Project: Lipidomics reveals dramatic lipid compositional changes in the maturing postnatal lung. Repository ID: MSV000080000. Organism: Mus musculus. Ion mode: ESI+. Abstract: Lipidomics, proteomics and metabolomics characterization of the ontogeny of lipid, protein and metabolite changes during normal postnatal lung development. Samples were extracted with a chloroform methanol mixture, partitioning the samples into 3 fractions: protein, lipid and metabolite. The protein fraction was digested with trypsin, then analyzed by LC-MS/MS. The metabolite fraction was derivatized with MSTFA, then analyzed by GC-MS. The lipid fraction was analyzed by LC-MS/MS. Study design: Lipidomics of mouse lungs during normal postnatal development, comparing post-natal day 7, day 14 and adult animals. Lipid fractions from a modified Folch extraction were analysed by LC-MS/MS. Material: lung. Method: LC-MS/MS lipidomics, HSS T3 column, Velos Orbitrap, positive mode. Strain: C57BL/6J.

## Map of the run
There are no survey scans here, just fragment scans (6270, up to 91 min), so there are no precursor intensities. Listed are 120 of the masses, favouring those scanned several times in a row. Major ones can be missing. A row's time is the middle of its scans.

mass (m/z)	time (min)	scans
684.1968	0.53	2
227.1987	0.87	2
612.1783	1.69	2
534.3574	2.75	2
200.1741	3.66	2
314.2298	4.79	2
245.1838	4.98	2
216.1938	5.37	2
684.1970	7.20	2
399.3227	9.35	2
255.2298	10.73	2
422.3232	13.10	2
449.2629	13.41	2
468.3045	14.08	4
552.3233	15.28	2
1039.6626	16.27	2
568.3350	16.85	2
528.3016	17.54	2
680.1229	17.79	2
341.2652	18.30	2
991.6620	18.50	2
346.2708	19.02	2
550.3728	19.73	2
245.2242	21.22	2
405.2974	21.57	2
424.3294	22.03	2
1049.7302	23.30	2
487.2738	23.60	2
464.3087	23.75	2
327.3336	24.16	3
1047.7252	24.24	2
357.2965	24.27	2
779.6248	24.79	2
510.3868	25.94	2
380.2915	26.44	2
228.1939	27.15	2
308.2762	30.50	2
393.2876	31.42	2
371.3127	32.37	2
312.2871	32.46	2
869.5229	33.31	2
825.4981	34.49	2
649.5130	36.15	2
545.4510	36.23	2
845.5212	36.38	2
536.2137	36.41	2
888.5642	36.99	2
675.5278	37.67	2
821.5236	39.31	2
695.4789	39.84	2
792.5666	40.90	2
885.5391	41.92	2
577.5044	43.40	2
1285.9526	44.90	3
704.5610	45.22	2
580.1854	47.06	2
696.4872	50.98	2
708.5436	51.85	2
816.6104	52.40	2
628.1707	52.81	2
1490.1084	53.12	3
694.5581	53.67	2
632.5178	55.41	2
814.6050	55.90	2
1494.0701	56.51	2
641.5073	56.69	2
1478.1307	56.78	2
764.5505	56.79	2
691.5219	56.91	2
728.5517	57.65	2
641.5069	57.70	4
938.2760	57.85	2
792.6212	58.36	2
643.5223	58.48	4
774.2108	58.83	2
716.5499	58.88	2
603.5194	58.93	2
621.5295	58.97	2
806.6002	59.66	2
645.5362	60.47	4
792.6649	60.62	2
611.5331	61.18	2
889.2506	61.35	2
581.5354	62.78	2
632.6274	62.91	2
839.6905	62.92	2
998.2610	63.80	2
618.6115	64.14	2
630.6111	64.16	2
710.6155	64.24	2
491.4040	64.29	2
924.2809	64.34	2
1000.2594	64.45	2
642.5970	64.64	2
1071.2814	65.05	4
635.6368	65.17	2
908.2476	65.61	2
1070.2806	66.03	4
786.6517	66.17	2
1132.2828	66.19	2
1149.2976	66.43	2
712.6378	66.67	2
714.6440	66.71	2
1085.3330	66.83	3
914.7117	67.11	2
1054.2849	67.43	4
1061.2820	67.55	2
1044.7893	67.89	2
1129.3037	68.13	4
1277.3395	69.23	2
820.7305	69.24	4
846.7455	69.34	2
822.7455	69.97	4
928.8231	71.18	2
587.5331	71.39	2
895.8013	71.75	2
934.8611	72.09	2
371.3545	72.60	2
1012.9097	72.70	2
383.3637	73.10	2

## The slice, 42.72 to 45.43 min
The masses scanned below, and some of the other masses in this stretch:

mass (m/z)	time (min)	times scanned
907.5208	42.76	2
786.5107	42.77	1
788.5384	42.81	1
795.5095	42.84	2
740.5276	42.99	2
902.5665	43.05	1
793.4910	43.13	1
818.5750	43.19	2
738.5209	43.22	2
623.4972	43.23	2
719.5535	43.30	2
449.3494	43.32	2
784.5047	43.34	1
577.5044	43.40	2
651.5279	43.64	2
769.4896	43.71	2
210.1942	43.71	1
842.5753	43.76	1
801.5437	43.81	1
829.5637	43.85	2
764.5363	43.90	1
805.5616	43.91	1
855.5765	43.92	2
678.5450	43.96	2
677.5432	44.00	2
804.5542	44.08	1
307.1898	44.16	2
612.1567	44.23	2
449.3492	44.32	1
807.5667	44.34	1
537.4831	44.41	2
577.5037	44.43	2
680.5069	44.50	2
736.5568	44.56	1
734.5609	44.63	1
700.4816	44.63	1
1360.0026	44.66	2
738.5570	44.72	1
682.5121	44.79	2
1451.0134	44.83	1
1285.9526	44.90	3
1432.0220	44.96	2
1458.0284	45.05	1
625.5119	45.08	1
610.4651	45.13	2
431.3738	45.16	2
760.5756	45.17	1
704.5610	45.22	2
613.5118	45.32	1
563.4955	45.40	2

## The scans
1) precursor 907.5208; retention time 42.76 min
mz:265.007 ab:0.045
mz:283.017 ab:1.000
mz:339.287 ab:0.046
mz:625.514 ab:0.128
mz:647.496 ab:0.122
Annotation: C47H81NaO13P+; most likely C47H81O13P as [M+Na]+. No structure assigned. (p = 0.98). Likely class: Glycerophospholipids.
Peak formulas, by exact mass:
265.007: C6H11NaO8P+
283.017: C6H13NaO9P+
339.287: C21H39O3+

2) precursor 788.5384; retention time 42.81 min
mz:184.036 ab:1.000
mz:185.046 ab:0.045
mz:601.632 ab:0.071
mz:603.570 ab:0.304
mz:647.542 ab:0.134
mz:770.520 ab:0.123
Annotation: Tentatively the lipid PS 36:2 (C42H78NO10P, [M+H]+). A better scan would help confirm this. (p = 0.55).
Peak formulas, by exact mass:
184.036: C4H11NO5P+

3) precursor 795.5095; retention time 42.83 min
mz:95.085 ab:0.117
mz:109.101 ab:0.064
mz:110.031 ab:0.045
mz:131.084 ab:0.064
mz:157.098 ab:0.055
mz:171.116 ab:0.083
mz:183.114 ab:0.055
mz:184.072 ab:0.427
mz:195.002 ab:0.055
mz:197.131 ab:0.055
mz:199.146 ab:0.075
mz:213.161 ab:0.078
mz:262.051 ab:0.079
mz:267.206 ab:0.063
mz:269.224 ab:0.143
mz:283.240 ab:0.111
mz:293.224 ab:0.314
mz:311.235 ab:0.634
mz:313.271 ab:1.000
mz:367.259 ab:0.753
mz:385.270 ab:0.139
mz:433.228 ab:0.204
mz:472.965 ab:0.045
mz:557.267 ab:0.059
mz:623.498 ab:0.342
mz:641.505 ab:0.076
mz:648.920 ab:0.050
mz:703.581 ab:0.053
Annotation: Low-mass fragments fit 171.116 C13H15+, 131.084 C10H11+, 109.101 C8H13+, 95.085 C7H11+.

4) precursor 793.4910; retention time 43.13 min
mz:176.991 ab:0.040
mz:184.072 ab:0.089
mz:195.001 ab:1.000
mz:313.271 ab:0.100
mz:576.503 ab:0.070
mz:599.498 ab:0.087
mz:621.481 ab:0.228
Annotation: C42H75NaO10P+; most likely C42H75O10P as [M+Na]+. No structure assigned. (p = 0.96). Likely class: Glycerophospholipids.
Peak formulas, by exact mass:
176.991: C3H7NaO5P+
195.001: C3H9NaO6P+
313.271: C19H37O3+

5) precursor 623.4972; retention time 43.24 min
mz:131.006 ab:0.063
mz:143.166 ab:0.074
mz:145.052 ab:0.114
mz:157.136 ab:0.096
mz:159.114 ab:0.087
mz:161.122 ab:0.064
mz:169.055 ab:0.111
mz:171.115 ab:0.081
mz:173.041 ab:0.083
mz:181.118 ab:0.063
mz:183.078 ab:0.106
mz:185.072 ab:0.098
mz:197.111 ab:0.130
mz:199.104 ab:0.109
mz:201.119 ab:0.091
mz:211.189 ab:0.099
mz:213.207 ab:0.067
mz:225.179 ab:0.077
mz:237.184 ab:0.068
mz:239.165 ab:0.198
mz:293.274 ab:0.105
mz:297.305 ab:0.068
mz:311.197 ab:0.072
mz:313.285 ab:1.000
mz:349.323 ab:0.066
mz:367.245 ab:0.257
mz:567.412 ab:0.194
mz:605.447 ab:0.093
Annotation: Composition C41H67O4+; not identified further. A better scan would help confirm this. Much of the strong signal is not assigned to this ion.

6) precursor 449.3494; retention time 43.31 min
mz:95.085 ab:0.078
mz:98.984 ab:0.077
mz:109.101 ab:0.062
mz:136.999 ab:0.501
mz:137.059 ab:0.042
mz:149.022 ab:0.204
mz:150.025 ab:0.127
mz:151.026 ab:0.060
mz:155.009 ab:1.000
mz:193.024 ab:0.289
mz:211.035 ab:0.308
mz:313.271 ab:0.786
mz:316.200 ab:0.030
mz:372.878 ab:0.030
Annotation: Low-mass fragments fit 109.101 C8H13+, 95.085 C7H11+.

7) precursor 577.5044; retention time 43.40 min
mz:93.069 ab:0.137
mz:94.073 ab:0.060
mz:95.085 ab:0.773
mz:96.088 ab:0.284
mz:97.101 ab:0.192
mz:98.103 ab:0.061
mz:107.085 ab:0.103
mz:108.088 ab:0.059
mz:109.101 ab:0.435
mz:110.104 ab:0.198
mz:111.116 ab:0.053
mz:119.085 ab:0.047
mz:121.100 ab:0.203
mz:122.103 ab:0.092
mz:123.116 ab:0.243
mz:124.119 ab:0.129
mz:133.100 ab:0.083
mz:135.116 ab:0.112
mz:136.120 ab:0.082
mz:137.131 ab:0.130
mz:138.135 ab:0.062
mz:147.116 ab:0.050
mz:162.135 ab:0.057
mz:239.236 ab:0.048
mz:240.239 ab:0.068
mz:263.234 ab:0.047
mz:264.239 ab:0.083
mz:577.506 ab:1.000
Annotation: Low-mass fragments fit 147.116 C11H15+, 137.131 C10H17+, 135.116 C10H15+, 133.100 C10H13+, 123.116 C9H15+, 121.100 C9H13+, 119.085 C9H11+, 111.116 C8H15+, 109.101 C8H13+, 107.085 C8H11+, 97.101 C7H13+, 95.085 C7H11+, 93.069 C7H9+.

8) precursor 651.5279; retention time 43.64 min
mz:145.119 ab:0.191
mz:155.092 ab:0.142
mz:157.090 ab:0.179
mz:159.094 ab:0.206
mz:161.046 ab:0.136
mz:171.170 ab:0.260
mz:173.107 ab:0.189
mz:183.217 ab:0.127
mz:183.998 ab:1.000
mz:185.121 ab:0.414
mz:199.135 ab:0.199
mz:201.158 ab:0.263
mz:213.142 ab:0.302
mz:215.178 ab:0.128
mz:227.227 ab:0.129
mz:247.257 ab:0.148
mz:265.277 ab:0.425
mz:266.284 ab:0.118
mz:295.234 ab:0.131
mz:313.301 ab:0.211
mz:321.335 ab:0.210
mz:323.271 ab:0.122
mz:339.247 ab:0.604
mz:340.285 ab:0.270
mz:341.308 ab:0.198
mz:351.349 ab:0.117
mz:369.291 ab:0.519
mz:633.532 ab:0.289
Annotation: Composition C43H71O4+; not identified further. A better scan would help confirm this. Much of the strong signal is not assigned to this ion.

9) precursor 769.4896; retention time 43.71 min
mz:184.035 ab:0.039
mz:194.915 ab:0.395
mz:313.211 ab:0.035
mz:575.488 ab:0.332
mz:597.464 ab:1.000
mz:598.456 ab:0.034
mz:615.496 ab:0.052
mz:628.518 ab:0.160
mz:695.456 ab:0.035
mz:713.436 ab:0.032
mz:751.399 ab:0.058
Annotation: Tentative composition C40H75NaO10P+. A better scan would help confirm this.

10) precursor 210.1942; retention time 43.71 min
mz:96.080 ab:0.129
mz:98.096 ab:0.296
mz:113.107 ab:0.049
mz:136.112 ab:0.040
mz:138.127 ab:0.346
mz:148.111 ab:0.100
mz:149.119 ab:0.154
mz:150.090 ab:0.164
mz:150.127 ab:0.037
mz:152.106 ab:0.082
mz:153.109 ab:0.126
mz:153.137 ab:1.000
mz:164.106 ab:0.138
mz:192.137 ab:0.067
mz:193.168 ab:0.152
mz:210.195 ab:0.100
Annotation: C12H24N3+; most likely C12H23N3 as [M+H]+. No structure assigned. (p = 0.84).
Peak formulas, by exact mass:
96.080: C6H10N+
98.096: C6H12N+
113.107: C6H13N2+
136.112: C9H14N+
138.127: C9H16N+
149.119: C10H15N+•
153.137: C9H17N2+
193.168: C12H21N2+
210.195: C12H24N3+ (precursor)

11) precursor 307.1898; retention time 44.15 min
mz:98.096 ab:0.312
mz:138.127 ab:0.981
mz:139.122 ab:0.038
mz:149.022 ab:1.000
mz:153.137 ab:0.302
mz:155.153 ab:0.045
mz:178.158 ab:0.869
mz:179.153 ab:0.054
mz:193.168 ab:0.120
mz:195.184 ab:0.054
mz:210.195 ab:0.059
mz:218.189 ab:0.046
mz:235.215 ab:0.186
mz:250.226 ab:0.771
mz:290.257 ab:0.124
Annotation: Low-mass fragments fit 153.137 C9H17N2+, 138.127 C9H16N+, 98.096 C6H12N+.

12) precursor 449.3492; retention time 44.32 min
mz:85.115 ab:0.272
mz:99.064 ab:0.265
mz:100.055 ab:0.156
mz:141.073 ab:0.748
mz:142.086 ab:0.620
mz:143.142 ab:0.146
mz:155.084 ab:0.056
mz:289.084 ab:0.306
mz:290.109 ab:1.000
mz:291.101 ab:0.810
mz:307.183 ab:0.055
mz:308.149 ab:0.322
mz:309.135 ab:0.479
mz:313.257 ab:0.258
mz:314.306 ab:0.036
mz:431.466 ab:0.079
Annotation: Low-mass fragments fit 155.084 C12H11+, 143.142 C9H19O+.

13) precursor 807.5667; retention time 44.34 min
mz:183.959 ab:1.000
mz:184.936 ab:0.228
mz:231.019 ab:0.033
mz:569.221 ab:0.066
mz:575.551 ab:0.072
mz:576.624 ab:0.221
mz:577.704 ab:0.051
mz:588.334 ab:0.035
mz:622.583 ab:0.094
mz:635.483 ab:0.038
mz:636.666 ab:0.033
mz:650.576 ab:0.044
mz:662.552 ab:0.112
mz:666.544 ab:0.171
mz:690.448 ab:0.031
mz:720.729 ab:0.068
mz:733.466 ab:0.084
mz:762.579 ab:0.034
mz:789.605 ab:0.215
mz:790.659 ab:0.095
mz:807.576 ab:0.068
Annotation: Tentative composition C48H80NaO8+. (p = 0.59).
Peak formulas, by exact mass:
183.959: C4HNaO7+•
575.551: C42H71+
807.576: C48H80NaO8+ (precursor)

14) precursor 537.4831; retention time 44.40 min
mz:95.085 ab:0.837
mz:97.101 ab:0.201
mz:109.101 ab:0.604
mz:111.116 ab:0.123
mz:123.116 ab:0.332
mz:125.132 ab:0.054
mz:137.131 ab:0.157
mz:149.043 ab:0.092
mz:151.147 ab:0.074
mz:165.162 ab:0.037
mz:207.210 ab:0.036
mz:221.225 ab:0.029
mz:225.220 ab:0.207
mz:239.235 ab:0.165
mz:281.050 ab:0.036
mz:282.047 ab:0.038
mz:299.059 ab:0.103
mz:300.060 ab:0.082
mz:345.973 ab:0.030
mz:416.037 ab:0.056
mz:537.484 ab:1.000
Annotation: Tentative composition C34H65O4+.
Peak formulas, by exact mass:
95.085: C7H11+
97.101: C7H13+
109.101: C8H13+
111.116: C8H15+
123.116: C9H15+
125.132: C9H17+
137.131: C10H17+
151.147: C11H19+
165.162: C12H21+
207.210: C15H27+
225.220: C15H29O+
239.235: C16H31O+
537.484: C34H65O4+ (precursor)

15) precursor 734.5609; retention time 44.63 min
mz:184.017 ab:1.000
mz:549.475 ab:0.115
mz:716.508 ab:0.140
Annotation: Tentative composition C44H81NO3PS+.

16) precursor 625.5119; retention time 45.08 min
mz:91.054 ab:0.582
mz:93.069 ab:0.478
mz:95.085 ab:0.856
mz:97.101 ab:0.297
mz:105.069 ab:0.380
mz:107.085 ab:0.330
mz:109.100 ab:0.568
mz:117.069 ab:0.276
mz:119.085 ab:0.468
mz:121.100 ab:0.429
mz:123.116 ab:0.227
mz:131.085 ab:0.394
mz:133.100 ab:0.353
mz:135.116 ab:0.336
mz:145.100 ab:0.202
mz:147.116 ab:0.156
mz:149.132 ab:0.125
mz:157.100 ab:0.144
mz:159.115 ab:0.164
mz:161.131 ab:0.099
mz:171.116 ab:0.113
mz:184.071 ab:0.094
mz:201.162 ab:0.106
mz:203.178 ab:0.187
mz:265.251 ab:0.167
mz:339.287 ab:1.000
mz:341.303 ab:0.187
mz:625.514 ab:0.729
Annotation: C41H69O4+; most likely C41H70O5 as [M+H-H2O]+. No structure assigned. (p = 0.98). Likely class: Glycerolipids.
Peak formulas, by exact mass:
91.054: C7H7+
93.069: C7H9+
95.085: C7H11+
97.101: C7H13+
105.069: C8H9+
107.085: C8H11+
109.100: C8H13+
117.069: C9H9+
119.085: C9H11+
121.100: C9H13+
123.116: C9H15+
131.085: C10H11+
133.100: C10H13+
135.116: C10H15+
145.100: C11H13+
147.116: C11H15+
149.132: C11H17+
157.100: C12H13+
159.115: C12H15+
161.131: C12H17+
171.116: C13H15+
201.162: C15H21+
203.178: C15H23+
265.251: C18H33O+
339.287: C21H39O3+
341.303: C21H41O3+
625.514: C41H69O4+ (precursor)

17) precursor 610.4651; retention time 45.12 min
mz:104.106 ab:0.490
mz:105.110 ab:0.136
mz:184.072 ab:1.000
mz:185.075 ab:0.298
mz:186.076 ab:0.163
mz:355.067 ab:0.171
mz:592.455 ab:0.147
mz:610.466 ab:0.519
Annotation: Likely the lipid LPC 24:0 (C32H66NO7P, [M+H]+). The selected precursor is its M+2 isotope peak. (p = 0.79)

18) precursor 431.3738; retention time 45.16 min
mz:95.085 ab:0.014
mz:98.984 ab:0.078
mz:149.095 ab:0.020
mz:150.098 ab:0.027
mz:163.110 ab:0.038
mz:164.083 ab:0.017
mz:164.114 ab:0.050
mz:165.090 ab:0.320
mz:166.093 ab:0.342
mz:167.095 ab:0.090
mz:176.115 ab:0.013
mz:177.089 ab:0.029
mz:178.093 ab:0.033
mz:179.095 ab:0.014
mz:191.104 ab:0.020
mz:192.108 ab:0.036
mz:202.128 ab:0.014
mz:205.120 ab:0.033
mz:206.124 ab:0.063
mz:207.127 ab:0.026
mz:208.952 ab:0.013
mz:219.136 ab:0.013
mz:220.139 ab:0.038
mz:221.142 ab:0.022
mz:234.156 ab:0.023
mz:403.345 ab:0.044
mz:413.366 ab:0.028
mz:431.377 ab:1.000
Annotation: Low-mass fragments fit 163.110 C11H15O+, 149.095 C10H13O+.

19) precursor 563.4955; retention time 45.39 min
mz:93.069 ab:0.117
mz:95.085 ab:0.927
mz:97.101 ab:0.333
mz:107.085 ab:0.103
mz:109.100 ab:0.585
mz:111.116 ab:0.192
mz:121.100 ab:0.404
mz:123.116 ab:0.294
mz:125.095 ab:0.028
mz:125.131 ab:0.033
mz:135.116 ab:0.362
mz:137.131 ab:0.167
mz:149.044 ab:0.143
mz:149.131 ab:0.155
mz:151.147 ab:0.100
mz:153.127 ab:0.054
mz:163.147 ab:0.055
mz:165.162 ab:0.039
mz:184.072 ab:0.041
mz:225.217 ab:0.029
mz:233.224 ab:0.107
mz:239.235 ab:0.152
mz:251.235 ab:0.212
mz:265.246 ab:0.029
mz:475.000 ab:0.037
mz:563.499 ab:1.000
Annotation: Tentative composition C36H67O4+.
Peak formulas, by exact mass:
93.069: C7H9+
95.085: C7H11+
97.101: C7H13+
107.085: C8H11+
109.100: C8H13+
111.116: C8H15+
121.100: C9H13+
123.116: C9H15+
135.116: C10H15+
137.131: C10H17+
149.131: C11H17+
151.147: C11H19+
163.147: C12H19+
165.162: C12H21+
233.224: C17H29+
239.235: C16H31O+
251.235: C17H31O+
563.499: C36H67O4+ (precursor)

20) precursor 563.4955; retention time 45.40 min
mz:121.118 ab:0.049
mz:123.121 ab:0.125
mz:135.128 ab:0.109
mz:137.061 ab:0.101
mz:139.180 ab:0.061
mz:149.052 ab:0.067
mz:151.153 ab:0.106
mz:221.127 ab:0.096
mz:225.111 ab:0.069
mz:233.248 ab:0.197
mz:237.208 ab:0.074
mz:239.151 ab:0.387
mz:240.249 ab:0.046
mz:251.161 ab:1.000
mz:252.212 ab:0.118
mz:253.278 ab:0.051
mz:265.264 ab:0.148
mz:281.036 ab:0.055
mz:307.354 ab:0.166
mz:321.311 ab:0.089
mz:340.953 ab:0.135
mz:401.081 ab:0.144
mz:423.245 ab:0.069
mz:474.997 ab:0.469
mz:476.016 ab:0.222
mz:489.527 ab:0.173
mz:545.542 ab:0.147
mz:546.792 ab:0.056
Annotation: Tentative composition C34H68NaO4+.

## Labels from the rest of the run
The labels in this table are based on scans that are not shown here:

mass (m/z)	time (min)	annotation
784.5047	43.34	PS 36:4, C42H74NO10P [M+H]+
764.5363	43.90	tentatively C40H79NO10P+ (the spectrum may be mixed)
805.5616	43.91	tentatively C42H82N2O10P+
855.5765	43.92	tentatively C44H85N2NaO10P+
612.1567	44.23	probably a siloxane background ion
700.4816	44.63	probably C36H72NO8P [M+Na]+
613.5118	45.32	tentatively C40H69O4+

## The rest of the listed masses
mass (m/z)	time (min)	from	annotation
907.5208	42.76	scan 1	probably C47H81O13P [M+Na]+
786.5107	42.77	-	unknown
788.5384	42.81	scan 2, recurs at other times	tentatively PS 36:2, C42H78NO10P [M+H]+ (perhaps background, or a peak's tail)
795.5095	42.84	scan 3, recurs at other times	unknown (perhaps background, or a peak's tail)
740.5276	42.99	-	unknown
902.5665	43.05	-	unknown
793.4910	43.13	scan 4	probably C42H75O10P [M+Na]+
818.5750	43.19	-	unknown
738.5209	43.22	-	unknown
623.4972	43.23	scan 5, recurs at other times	probably C41H67O4+ (the spectrum may be mixed) (perhaps background, or a peak's tail)
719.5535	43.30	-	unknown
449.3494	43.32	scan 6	unknown
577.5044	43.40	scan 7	unknown
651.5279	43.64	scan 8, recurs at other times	probably C43H71O4+ (the spectrum may be mixed) (perhaps background, or a peak's tail)
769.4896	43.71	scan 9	tentatively C40H75NaO10P+
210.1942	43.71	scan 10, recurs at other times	probably C12H23N3 [M+H]+ (perhaps background, or a peak's tail)
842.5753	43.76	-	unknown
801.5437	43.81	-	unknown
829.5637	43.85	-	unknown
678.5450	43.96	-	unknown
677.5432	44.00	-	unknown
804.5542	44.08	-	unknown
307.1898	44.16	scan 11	unknown
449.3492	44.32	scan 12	unknown
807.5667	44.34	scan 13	tentatively C48H80NaO8+
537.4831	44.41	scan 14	tentatively C34H65O4+
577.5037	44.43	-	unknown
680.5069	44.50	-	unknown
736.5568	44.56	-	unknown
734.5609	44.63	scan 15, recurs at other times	tentatively C44H81NO3PS+ (perhaps background, or a peak's tail)
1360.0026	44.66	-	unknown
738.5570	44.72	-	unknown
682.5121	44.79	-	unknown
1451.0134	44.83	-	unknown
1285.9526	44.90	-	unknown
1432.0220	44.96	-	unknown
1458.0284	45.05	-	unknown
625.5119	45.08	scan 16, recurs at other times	probably C41H70O5 [M+H-H2O]+ (perhaps background, or a peak's tail)
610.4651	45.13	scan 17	perhaps an isotope peak of C32H67NO7P+
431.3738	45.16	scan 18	unknown
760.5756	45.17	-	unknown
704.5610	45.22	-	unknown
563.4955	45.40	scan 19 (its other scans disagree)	tentatively C36H67O4+